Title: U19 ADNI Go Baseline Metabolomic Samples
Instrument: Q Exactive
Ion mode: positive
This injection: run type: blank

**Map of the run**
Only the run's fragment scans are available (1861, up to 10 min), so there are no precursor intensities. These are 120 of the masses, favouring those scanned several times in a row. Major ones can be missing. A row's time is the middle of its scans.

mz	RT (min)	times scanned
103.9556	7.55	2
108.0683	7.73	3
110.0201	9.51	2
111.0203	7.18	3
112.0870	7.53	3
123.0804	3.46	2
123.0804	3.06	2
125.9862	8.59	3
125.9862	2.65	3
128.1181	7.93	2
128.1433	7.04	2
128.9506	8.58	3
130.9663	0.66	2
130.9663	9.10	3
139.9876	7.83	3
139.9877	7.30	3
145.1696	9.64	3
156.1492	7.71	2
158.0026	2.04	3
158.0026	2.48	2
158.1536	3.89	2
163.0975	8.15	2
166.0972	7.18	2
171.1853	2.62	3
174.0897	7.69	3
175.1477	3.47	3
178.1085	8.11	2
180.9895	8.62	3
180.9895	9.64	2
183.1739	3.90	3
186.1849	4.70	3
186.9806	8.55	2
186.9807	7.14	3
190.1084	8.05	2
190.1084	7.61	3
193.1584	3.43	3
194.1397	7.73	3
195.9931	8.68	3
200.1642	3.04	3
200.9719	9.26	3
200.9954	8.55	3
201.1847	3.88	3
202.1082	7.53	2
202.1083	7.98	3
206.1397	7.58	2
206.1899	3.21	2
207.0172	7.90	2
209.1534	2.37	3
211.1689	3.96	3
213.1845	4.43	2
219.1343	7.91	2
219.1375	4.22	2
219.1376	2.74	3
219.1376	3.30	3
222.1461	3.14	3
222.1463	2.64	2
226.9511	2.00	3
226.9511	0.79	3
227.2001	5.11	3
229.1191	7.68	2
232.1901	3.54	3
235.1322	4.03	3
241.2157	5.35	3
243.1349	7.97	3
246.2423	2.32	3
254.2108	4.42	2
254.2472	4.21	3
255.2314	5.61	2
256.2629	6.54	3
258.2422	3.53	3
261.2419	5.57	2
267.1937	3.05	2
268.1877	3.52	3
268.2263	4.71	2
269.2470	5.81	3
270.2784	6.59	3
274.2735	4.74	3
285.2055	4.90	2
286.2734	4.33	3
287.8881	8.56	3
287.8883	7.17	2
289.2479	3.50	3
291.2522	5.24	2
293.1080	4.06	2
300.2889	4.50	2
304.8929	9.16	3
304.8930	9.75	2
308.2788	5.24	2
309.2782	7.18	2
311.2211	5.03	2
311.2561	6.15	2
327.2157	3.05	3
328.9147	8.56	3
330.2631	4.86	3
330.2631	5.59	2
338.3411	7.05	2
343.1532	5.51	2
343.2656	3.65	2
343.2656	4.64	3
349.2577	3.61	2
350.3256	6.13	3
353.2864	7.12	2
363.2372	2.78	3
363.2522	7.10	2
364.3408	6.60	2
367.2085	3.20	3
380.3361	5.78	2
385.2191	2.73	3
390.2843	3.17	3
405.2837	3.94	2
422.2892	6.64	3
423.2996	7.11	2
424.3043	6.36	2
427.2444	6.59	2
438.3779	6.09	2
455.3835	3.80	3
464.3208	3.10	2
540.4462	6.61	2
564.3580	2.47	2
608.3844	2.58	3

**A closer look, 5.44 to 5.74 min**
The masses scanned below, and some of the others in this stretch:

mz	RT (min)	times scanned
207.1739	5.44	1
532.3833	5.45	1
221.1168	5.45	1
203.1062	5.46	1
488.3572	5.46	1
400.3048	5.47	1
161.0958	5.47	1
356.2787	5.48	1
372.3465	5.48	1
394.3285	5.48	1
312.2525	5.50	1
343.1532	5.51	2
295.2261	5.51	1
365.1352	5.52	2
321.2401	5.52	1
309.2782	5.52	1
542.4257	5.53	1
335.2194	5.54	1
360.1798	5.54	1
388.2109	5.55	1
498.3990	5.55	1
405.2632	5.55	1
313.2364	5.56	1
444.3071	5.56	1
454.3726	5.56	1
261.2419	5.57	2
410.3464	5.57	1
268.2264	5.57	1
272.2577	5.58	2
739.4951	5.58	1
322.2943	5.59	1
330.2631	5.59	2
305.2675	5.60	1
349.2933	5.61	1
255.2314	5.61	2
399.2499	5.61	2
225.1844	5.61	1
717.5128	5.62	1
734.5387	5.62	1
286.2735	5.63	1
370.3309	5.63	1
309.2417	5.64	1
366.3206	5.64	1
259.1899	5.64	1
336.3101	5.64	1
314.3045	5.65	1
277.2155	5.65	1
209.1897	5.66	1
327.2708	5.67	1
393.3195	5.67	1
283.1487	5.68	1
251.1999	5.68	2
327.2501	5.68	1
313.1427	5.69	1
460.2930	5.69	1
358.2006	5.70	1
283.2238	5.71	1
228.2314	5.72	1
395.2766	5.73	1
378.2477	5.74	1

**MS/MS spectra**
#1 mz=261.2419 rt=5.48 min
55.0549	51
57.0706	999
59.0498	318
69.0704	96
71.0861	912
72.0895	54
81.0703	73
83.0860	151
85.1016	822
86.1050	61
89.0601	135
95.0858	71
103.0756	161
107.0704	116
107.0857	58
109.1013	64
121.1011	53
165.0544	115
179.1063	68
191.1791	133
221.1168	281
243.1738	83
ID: Ion C15H33O3+, likely [M+H]+ of C15H32O3; structure open. (p = 0.98).
Annotated peaks:
191.1791: C14H23+
109.1013: C8H13+
107.0857: C8H11+
107.0704: C4H11O3+
103.0756: C5H11O2+
95.0858: C7H11+
85.1016: C6H13+
83.0860: C6H11+
81.0703: C6H9+
71.0861: C5H11+
69.0704: C5H9+
59.0498: C3H7O+
57.0706: C4H9+
55.0549: C4H7+

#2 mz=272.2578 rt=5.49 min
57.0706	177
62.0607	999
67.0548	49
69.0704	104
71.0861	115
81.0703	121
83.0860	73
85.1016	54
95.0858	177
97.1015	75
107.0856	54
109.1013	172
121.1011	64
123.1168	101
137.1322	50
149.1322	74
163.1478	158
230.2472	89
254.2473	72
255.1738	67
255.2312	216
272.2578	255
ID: NAE 14:0, C16H33NO2, [M+H]+; N-acylethanolamine by its class-specific fragments.
Annotated peaks:
272.2578: precursor
255.2312: C16H31O2+ (NH3 lost)
254.2473: C16H32NO+ (H2O lost)
230.2472: C14H32NO+ (C2H2O lost)
149.1322: C11H17+
137.1322: C10H17+
109.1013: C8H13+
107.0856: C8H11+
97.1015: C7H13+
95.0858: C7H11+
85.1016: C6H13+
83.0860: C6H11+
81.0703: C6H9+
71.0861: C5H11+
69.0704: C5H9+
67.0548: C5H7+
62.0607: C2H8NO+
57.0706: C4H9+

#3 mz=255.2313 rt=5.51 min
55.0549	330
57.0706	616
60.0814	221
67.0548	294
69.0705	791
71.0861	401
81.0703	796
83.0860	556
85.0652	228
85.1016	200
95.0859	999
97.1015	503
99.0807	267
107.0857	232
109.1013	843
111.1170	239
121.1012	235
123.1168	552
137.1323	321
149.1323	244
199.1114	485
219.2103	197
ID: Appears at about the same time as scan 2, and the two masses fit one molecule, C16H33NO2, as [M+H]+ there and [M+H-NH3]+ here. The ion is then C16H31O2+.
Annotated peaks:
219.2103: C16H27+ (2 H2O lost)
137.1323: C10H17+
111.1170: C8H15+
109.1013: C8H13+
107.0857: C8H11+
99.0807: C6H11O+
97.1015: C7H13+
95.0859: C7H11+
85.1016: C6H13+
85.0652: C5H9O+
83.0860: C6H11+
81.0703: C6H9+
71.0861: C5H11+
69.0705: C5H9+
67.0548: C5H7+
57.0706: C4H9+
55.0549: C4H7+

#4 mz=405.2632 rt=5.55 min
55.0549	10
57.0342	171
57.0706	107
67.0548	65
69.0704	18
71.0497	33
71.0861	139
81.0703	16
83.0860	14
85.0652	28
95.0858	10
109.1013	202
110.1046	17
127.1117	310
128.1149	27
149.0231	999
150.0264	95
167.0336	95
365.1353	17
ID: Ion C24H37O5+, likely [M+H]+ of C24H36O5; structure open. (p = 0.71).
Annotated peaks:
167.0336: C8H7O4+
149.0231: C8H5O3+
127.1117: C8H15O+
109.1013: C8H13+
71.0861: C5H11+
67.0548: C5H7+
57.0706: C4H9+
57.0342: C3H5O+

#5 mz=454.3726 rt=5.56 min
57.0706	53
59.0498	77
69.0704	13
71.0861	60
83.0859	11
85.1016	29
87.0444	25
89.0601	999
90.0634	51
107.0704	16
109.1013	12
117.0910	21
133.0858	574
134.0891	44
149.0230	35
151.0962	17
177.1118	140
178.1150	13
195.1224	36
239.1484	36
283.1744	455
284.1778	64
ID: Ion C23H52NO7+, likely [M+NH4]+ of C23H48O7; structure open. (p = 0.96).
Annotated peaks:
283.1744: C12H27O7+
177.1118: C8H17O4+
133.0858: C6H13O3+
89.0601: C4H9O2+
71.0861: C5H11+
59.0498: C3H7O+
57.0706: C4H9+
Ranked candidates for C23H48O7 [M+NH4]+:
13% CCCCCCCCCCCOCCOCCOCCOCCOCCOCCO
11% CCCCCCCCCC(C)OCCOCCOCCOCCOCCOCCO (in silico)
3% CCCCCCC(CCCC)OCCOCCOCCOCCOCCOCCO
3% CCCCCCCCC(CC)OCCOCCOCCOCCOCCOCCO (in silico)
70% not listed

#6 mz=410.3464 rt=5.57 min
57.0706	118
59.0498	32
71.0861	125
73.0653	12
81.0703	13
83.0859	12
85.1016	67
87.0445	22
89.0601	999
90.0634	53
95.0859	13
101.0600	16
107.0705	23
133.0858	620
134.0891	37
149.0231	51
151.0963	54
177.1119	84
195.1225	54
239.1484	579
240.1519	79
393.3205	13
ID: Ion C21H48NO6+, likely [M+NH4]+ of C21H44O6; structure open. (p = 0.97). Class: Organooxygen compounds.
Annotated peaks:
239.1484: C10H23O6+
195.1225: C8H19O5+
151.0963: C6H15O4+
85.1016: C6H13+
71.0861: C5H11+
57.0706: C4H9+
Ranked candidates for C21H44O6 [M+NH4]+:
43% 2-[2-[2-[2-(2-undecoxyethoxy)ethoxy]ethoxy]ethoxy]ethanol, CCCCCCCCCCCOCCOCCOCCOCCOCCO
19% CCCCCCCCCC(C)OCCOCCOCCOCCOCCO
6% CCCCCCCCC(CC)OCCOCCOCCOCCOCCO
32% not listed

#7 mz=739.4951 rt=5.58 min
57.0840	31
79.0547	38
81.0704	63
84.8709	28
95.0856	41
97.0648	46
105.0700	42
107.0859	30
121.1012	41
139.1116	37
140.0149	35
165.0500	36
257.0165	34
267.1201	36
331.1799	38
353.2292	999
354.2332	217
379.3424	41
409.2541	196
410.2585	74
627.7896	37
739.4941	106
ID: Ion formula probably C39H72NaO11+. (p = 0.66).
Annotated peaks:
739.4941: precursor
353.2292: C18H34NaO5+
105.0700: C8H9+
97.0648: C6H9O+
95.0856: C7H11+
81.0704: C6H9+

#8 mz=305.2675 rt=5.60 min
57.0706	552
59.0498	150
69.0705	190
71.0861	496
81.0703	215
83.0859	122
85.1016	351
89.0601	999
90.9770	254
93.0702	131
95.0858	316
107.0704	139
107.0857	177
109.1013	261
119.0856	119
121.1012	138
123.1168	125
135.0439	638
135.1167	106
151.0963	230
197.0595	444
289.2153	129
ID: [M+H]+ of C17H36O4; a weak lead is 2-[2-(2-undecoxyethoxy)ethoxy]ethanol, CCCCCCCCCCCOCCOCCOCCO or something close to it. (p = 0.57).
Annotated peaks:
151.0963: C6H15O4+
119.0856: C9H11+
109.1013: C8H13+
107.0857: C8H11+
107.0704: C4H11O3+
95.0858: C7H11+
93.0702: C7H9+
85.1016: C6H13+
83.0859: C6H11+
81.0703: C6H9+
71.0861: C5H11+
69.0705: C5H9+
59.0498: C3H7O+
57.0706: C4H9+

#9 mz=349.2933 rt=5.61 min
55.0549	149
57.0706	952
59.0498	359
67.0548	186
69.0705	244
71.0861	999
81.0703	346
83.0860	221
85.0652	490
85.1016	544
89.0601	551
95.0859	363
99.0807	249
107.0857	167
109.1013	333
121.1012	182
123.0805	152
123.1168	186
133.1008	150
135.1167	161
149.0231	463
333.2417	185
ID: Ion C19H41O5+, likely [M+H]+ of C19H40O5; structure open. A better scan would help confirm this. (p = 0.74).
Annotated peaks:
133.1008: C10H13+
123.0805: C8H11O+
109.1013: C8H13+
107.0857: C8H11+
99.0807: C6H11O+
95.0859: C7H11+
85.1016: C6H13+
85.0652: C5H9O+
83.0860: C6H11+
81.0703: C6H9+
71.0861: C5H11+
69.0705: C5H9+
67.0548: C5H7+
59.0498: C3H7O+
57.0706: C4H9+
55.0549: C4H7+
Ranked candidates for C19H40O5 [M+H]+:
13% 2-[2-[2-(2-undecoxyethoxy)ethoxy]ethoxy]ethanol, CCCCCCCCCCCOCCOCCOCCOCCO
10% 2-[2-[2-[2-(6-methyldecoxy)ethoxy]ethoxy]ethoxy]ethanol, CCCCC(C)CCCCCOCCOCCOCCOCCO
6% 2-[2-[2-[2-(4-methyldecoxy)ethoxy]ethoxy]ethoxy]ethanol, CCCCCCC(C)CCCOCCOCCOCCOCCO
3% 2-[2-[2-[2-(8-methyldecoxy)ethoxy]ethoxy]ethoxy]ethanol, CCC(C)CCCCCCCOCCOCCOCCOCCO
3% 2-[2-[2-[2-(2-methyldecoxy)ethoxy]ethoxy]ethoxy]ethanol, CCCCCCCCC(C)COCCOCCOCCOCCO
65% not listed

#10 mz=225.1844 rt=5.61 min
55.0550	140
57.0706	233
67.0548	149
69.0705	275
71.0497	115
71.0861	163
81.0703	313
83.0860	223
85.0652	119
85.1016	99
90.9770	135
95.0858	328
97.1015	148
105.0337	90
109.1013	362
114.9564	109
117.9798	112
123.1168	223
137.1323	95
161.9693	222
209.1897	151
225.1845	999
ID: Composition C14H25O2+; not identified further. (p = 0.92).
Annotated peaks:
225.1845: precursor
137.1323: C10H17+ (C4H8O2 lost)
109.1013: C8H13+
97.1015: C7H13+
95.0858: C7H11+
85.1016: C6H13+
85.0652: C5H9O+
83.0860: C6H11+
81.0703: C6H9+
71.0861: C5H11+
71.0497: C4H7O+
69.0705: C5H9+
67.0548: C5H7+
57.0706: C4H9+
55.0550: C4H7+

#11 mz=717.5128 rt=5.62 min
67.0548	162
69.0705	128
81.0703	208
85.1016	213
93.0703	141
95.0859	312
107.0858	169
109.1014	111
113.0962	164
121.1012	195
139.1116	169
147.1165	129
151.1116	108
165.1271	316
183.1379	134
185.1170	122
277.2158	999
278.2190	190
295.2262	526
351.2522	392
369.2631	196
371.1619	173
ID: Small ions: 165.1271 C11H17O+, 151.1116 C10H15O+, 147.1165 C11H15+, 139.1116 C9H15O+, 113.0962 C7H13O+, 109.1014 C8H13+, 107.0858 C8H11+, 95.0859 C7H11+, 93.0703 C7H9+, 85.1016 C6H13+, 81.0703 C6H9+.

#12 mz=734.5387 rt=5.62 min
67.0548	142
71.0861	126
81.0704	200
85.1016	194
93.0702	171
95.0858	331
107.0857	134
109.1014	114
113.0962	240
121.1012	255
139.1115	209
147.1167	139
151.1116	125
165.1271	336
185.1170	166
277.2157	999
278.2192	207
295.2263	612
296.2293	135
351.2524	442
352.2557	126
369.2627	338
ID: Small ions: 165.1271 C11H17O+, 151.1116 C10H15O+, 147.1167 C11H15+, 139.1115 C9H15O+, 113.0962 C7H13O+, 109.1014 C8H13+, 107.0857 C8H11+, 95.0858 C7H11+, 93.0702 C7H9+, 85.1016 C6H13+, 81.0704 C6H9+, 71.0861 C5H11+.

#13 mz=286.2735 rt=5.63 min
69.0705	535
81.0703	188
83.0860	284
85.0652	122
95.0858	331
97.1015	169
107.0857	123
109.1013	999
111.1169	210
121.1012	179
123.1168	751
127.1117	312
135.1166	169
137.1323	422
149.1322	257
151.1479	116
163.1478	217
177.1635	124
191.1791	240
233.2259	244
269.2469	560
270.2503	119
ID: Ion C17H36NO2+, likely [M+NH4]+ of C17H32O2; structure open. (p = 0.96).
Annotated peaks:
269.2469: C17H33O2+ (NH3 lost)
233.2259: C17H29+ (2 H2O + NH3 lost)
191.1791: C14H23+
151.1479: C11H19+
149.1322: C11H17+
137.1323: C10H17+
127.1117: C8H15O+
111.1169: C8H15+
109.1013: C8H13+
107.0857: C8H11+
97.1015: C7H13+
95.0858: C7H11+
85.0652: C5H9O+
83.0860: C6H11+
81.0703: C6H9+
69.0705: C5H9+

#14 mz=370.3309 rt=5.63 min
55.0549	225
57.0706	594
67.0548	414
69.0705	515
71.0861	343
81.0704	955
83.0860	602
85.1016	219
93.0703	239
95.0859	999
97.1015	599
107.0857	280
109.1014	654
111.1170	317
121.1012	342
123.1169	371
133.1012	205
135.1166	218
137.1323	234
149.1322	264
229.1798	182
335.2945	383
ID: Ion C22H44NO3+, likely [M+H]+ of C22H43NO3; structure open. (p = 0.79).
Annotated peaks:
335.2945: C22H39O2+ (H2O + NH3 lost)
229.1798: C13H25O3+
149.1322: C11H17+
137.1323: C10H17+
133.1012: C10H13+
111.1170: C8H15+
109.1014: C8H13+
107.0857: C8H11+
97.1015: C7H13+
95.0859: C7H11+
93.0703: C7H9+
85.1016: C6H13+
83.0860: C6H11+
81.0704: C6H9+
71.0861: C5H11+
69.0705: C5H9+
67.0548: C5H7+
57.0706: C4H9+
55.0549: C4H7+

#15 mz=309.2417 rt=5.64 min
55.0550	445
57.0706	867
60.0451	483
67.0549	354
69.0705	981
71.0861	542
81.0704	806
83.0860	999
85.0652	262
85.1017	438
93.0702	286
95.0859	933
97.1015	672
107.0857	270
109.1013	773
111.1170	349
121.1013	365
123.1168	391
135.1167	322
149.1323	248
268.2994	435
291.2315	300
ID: Composition C19H33O3+; not identified further. (p = 1.00).
Annotated peaks:
291.2315: C19H31O2+ (H2O lost)
149.1323: C11H17+
111.1170: C8H15+
109.1013: C8H13+
107.0857: C8H11+
97.1015: C7H13+
95.0859: C7H11+
93.0702: C7H9+
85.1017: C6H13+
85.0652: C5H9O+
83.0860: C6H11+
81.0704: C6H9+
71.0861: C5H11+
69.0705: C5H9+
67.0549: C5H7+
57.0706: C4H9+
55.0550: C4H7+

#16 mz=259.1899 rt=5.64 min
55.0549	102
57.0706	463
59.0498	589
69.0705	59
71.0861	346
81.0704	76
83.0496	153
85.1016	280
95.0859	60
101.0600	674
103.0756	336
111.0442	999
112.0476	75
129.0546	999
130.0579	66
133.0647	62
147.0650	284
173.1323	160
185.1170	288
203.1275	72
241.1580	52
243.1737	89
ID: [M+H]+ of C14H26O4; probably Mono(2-ethylhexyl) adipate, CCCCC(CC)COC(=O)CCCCC(=O)O or a near isomer. (p = 0.78).
Annotated peaks:
203.1275: C10H19O4+ (C4H8 lost)
185.1170: C10H17O3+ (C4H10O lost)
173.1323: C13H17+
147.0650: C6H11O4+
133.0647: C9H9O+
129.0546: C6H9O3+
111.0442: C6H7O2+
103.0756: C5H11O2+
101.0600: C5H9O2+
95.0859: C7H11+
85.1016: C6H13+
83.0496: C5H7O+
81.0704: C6H9+
71.0861: C5H11+
69.0705: C5H9+
59.0498: C3H7O+
57.0706: C4H9+
55.0549: C4H7+
Ranked candidates for C14H26O4 [M+H]+:
38% Mono(2-ethylhexyl) adipate, CCCCC(CC)COC(=O)CCCCC(=O)O
4% Diisobutyl adipate, CC(C)COC(=O)CCCCC(=O)OCC(C)C
58% not listed

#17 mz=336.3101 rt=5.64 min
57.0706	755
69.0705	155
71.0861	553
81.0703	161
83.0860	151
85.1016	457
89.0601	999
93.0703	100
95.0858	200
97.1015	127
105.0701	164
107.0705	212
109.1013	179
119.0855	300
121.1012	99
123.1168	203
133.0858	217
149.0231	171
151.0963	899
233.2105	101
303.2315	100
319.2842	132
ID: [M+NH4]+ of C18H38O4; probably Triethylene Glycol Monododecyl Ether, CCCCCCCCCCCCOCCOCCOCCO or a near isomer. (p = 0.75). Class: Organooxygen compounds.
Annotated peaks:
319.2842: C18H39O4+ (NH3 lost)
233.2105: C13H29O3+
151.0963: C6H15O4+
119.0855: C9H11+
109.1013: C8H13+
107.0705: C4H11O3+
105.0701: C8H9+
97.1015: C7H13+
95.0858: C7H11+
93.0703: C7H9+
85.1016: C6H13+
83.0860: C6H11+
81.0703: C6H9+
71.0861: C5H11+
69.0705: C5H9+
57.0706: C4H9+

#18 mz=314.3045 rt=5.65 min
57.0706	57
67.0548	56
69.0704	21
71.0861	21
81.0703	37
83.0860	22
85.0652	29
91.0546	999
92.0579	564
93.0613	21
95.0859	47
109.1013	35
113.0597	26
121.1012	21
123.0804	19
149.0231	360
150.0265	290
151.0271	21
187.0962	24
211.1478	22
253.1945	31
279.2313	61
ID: Ion formula probably C19H40NO2+. Much of the strong signal is not assigned to this ion.

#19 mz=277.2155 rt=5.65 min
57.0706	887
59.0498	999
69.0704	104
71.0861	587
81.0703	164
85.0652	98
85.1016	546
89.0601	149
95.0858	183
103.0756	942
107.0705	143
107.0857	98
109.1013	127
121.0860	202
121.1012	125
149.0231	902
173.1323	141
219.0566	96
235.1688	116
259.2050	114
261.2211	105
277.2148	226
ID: Ion C18H29O2+, likely [M+H]+ of C18H28O2; structure open. (p = 0.72).
Annotated peaks:
277.2148: precursor
259.2050: C18H27O+ (H2O lost)
235.1688: C15H23O2+ (C3H6 lost)
173.1323: C13H17+
109.1013: C8H13+
107.0857: C8H11+
103.0756: C5H11O2+
95.0858: C7H11+
85.1016: C6H13+
85.0652: C5H9O+
81.0703: C6H9+
71.0861: C5H11+
69.0704: C5H9+
59.0498: C3H7O+
57.0706: C4H9+

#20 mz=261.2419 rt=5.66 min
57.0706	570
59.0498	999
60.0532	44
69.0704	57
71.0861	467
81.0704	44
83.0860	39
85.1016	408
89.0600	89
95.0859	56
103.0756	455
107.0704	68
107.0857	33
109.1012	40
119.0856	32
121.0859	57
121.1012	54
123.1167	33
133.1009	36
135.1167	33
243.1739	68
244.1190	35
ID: Ion C15H33O3+, likely [M+H]+ of C15H32O3; structure open. (p = 0.93). Class: Organooxygen compounds.
Annotated peaks:
107.0704: C4H11O3+
103.0756: C5H11O2+
95.0859: C7H11+
85.1016: C6H13+
81.0704: C6H9+
71.0861: C5H11+
69.0704: C5H9+
59.0498: C3H7O+
57.0706: C4H9+
Ranked candidates for C15H32O3 [M+H]+:
45% 1-[2-(2-methoxyethoxy)ethoxy]decane, CCCCCCCCCCOCCOCCOC
55% not listed

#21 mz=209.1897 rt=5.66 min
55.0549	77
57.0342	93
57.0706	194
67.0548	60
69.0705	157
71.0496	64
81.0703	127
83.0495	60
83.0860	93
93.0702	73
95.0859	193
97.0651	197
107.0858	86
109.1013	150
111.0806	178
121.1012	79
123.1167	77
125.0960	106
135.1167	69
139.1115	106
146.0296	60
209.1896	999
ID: Composition C14H25O+; not identified further. (p = 1.00).
Annotated peaks:
209.1896: precursor
139.1115: C9H15O+ (C5H10 lost)
125.0960: C8H13O+ (C6H12 lost)
111.0806: C7H11O+ (C7H14 lost)
109.1013: C8H13+
107.0858: C8H11+
97.0651: C6H9O+
95.0859: C7H11+
93.0702: C7H9+
83.0860: C6H11+
83.0495: C5H7O+
81.0703: C6H9+
71.0496: C4H7O+
69.0705: C5H9+
67.0548: C5H7+
57.0706: C4H9+
57.0342: C3H5O+
55.0549: C4H7+

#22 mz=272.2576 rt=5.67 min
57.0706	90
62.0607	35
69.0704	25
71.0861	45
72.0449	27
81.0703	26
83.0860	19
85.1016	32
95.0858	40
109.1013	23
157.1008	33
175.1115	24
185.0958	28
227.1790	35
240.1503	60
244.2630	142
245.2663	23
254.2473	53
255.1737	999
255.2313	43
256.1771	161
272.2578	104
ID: Composition C16H34NO2+; not identified further. Much of the strong signal is not assigned to this ion.

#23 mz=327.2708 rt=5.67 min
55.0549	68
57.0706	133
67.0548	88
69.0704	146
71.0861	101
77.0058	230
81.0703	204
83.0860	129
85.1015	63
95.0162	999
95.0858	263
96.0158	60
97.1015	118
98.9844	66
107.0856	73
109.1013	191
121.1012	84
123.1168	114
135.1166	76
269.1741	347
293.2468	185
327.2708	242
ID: Small ions: 109.1013 C8H13+, 107.0856 C8H11+, 97.1015 C7H13+, 95.0858 C7H11+, 85.1015 C6H13+, 83.0860 C6H11+, 81.0703 C6H9+, 71.0861 C5H11+.

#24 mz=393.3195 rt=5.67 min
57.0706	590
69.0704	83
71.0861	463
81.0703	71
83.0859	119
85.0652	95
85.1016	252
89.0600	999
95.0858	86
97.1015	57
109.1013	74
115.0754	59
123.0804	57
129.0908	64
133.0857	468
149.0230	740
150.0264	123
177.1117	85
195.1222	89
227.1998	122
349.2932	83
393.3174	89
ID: Ion C21H45O6+, likely [M+H]+ of C21H44O6; structure open. (p = 0.86).
Annotated peaks:
393.3174: precursor
195.1222: C8H19O5+
129.0908: C7H13O2+
123.0804: C8H11O+
115.0754: C6H11O2+
109.1013: C8H13+
97.1015: C7H13+
95.0858: C7H11+
85.1016: C6H13+
85.0652: C5H9O+
83.0859: C6H11+
81.0703: C6H9+
71.0861: C5H11+
69.0704: C5H9+
57.0706: C4H9+
Ranked candidates for C21H44O6 [M+H]+:
44% 2-[2-[2-[2-(2-undecoxyethoxy)ethoxy]ethoxy]ethoxy]ethanol, CCCCCCCCCCCOCCOCCOCCOCCOCCO
6% CCCCCCCC(C)CCOCCOCCOCCOCCOCCO
6% CCCCCCC(C)CCCOCCOCCOCCOCCOCCO
3% CCCCCC(C)CCCCOCCOCCOCCOCCOCCO
3% CCCCC(C)CCCCCOCCOCCOCCOCCOCCO
38% not listed

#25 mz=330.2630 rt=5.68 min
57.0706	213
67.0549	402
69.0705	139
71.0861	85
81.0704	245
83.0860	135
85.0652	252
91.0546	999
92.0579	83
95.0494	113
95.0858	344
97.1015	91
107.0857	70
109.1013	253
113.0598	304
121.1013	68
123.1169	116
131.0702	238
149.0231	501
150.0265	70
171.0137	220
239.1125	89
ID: Ion C18H36NO4+, likely [M+NH4]+ of C18H32O4; structure open. (p = 0.99).
Annotated peaks:
131.0702: C6H11O3+
113.0598: C6H9O2+
109.1013: C8H13+
107.0857: C8H11+
97.1015: C7H13+
95.0858: C7H11+
95.0494: C6H7O+
91.0546: C7H7+
85.0652: C5H9O+
83.0860: C6H11+
81.0704: C6H9+
71.0861: C5H11+
69.0705: C5H9+
67.0549: C5H7+
57.0706: C4H9+

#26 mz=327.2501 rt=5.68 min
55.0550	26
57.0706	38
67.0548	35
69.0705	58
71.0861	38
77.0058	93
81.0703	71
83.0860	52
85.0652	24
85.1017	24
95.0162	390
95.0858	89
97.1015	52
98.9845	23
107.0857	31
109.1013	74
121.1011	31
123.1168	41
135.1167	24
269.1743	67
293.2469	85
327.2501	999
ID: Appears at about the same time as scan 8, and the two masses fit one molecule, C17H36O4, as [M+H]+ there and [M+Na]+ here. That would make the ion C17H36NaO4+.

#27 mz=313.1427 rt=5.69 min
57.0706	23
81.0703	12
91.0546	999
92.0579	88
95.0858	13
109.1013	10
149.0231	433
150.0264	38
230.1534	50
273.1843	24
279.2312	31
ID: Composition C19H21O4+; not identified further. (p = 1.00).
Annotated peaks:
149.0231: C8H5O3+
91.0546: C7H7+

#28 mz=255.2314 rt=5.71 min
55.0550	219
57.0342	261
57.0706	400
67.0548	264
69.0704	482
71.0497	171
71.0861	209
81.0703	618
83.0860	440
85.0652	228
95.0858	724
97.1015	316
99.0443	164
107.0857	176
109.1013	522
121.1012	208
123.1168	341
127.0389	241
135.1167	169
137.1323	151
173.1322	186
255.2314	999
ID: This mass peaks at the same time as that of scan 2, and together they fit one molecule, C16H33NO2, as [M+H]+ there and [M+H-NH3]+ here. That would make the ion C16H31O2+.
Annotated peaks:
255.2314: precursor
137.1323: C10H17+
109.1013: C8H13+
107.0857: C8H11+
99.0443: C5H7O2+
97.1015: C7H13+
95.0858: C7H11+
85.0652: C5H9O+
83.0860: C6H11+
81.0703: C6H9+
71.0861: C5H11+
71.0497: C4H7O+
69.0704: C5H9+
67.0548: C5H7+
57.0706: C4H9+
57.0342: C3H5O+
55.0550: C4H7+

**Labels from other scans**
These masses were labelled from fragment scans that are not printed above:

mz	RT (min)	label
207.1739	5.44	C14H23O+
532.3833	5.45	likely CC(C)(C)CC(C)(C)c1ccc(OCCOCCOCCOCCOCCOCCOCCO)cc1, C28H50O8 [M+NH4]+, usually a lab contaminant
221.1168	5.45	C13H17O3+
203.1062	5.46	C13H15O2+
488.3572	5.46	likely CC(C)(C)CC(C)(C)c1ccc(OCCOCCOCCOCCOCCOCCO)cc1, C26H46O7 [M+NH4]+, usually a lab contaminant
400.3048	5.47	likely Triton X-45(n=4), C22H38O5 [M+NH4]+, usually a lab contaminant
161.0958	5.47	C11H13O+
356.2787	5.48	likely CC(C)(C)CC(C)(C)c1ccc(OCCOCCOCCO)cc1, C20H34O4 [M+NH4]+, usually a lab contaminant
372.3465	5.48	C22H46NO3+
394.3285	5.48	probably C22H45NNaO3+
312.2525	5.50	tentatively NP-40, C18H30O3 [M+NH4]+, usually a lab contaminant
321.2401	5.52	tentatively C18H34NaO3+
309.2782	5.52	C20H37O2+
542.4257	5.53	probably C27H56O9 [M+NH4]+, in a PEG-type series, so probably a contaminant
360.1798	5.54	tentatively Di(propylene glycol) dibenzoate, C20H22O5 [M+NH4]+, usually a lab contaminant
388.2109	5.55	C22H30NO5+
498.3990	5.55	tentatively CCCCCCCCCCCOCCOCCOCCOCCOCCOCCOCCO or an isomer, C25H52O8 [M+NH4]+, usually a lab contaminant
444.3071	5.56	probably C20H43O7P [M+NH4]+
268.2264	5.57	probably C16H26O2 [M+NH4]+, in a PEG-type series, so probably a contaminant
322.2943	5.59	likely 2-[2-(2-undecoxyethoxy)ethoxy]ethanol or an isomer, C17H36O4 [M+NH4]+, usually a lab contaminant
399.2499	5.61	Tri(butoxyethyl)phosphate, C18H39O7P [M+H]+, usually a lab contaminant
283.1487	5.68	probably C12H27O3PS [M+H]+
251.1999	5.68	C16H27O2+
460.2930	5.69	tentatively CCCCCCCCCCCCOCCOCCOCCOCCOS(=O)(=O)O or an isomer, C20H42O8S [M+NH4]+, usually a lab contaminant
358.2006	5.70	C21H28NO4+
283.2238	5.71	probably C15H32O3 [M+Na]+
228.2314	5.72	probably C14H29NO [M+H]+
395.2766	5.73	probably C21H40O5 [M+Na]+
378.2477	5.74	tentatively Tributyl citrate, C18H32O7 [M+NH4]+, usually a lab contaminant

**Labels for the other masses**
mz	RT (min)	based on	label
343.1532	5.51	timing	probably [M+H]+ of the molecule that gives 360.1798 (tentatively Di(propylene glycol) dibenzoate), usually a lab contaminant
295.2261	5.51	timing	probably [M+H]+ of the molecule that gives 312.2525 (tentatively NP-40), usually a lab contaminant
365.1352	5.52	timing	probably [M+Na]+ of the molecule that gives 360.1798 (tentatively Di(propylene glycol) dibenzoate), usually a lab contaminant
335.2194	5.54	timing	probably [M+Na]+ of the molecule that gives 330.2631 (C18H32O4)
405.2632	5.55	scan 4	probably C24H36O5 [M+H]+
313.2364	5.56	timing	probably [M+H]+ of the molecule that gives 330.2631 (C18H32O4)
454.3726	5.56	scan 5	probably C23H48O7 [M+NH4]+, in a PEG-type series, so probably a contaminant
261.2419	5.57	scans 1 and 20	probably C15H32O3 [M+H]+
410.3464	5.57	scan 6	probably C21H44O6 [M+NH4]+, in a PEG-type series, so probably a contaminant
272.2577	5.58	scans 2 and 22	NAE 14:0, C16H33NO2 [M+H]+
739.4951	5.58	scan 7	tentatively C39H72NaO11+
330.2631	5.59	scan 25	probably C18H32O4 [M+NH4]+
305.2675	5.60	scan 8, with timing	probably [M+H]+ of the molecule that gives 322.2943 (likely 2-[2-(2-undecoxyethoxy)ethoxy]ethanol or an isomer), usually a lab contaminant
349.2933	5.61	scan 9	probably C19H40O5 [M+H]+
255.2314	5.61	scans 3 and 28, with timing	probably [M+H-NH3]+ of the molecule that gives 272.2577 (NAE 14:0)
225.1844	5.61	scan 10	C14H25O2+
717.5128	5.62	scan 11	no label
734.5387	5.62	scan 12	no label
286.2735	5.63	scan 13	probably C17H32O2 [M+NH4]+
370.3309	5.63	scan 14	probably C22H43NO3 [M+H]+
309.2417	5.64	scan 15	C19H33O3+
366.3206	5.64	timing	probably [M+NH4]+ of the molecule that gives 349.2933 (C19H40O5)
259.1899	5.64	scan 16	likely Mono(2-ethylhexyl) adipate or an isomer, C14H26O4 [M+H]+, usually a lab contaminant
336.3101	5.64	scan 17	likely Triethylene Glycol Monododecyl Ether or an isomer, C18H38O4 [M+NH4]+, usually a lab contaminant
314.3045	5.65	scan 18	tentatively C19H40NO2+ (the spectrum may be mixed)
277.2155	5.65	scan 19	probably C18H28O2 [M+H]+
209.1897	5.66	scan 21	C14H25O+
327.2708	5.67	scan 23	no label
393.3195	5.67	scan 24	probably C21H44O6 [M+H]+
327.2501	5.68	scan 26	probably C17H36NaO4+
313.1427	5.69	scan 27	C19H21O4+

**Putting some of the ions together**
- At 5.50 min, 2 masses probably come from one molecule, tentatively NP-40 (C18H30O3), usually a lab contaminant: 312.2525 [M+NH4]+ and 295.2261 [M+H]+.
- At 5.54 min, 3 masses probably come from one molecule, tentatively Di(propylene glycol) dibenzoate (C20H22O5), usually a lab contaminant: 360.1798 [M+NH4]+, 343.1532 [M+H]+ and 365.1352 [M+Na]+.
- At 5.58 min, 2 masses probably come from one molecule, NAE 14:0 (C16H33NO2): 272.2577 [M+H]+ and 255.2314 [M+H-NH3]+.
- At 5.59 min, 2 masses probably come from one molecule, likely 2-[2-(2-undecoxyethoxy)ethoxy]ethanol or an isomer (C17H36O4), usually a lab contaminant: 322.2943 [M+NH4]+ and 305.2675 [M+H]+.
- At 5.59 min, 3 masses probably come from one molecule, C18H32O4: 330.2631 [M+NH4]+, 313.2364 [M+H]+ and 335.2194 [M+Na]+.
- At 5.61 min, 2 masses probably come from one molecule, C19H40O5: 349.2933 [M+H]+ and 366.3206 [M+NH4]+.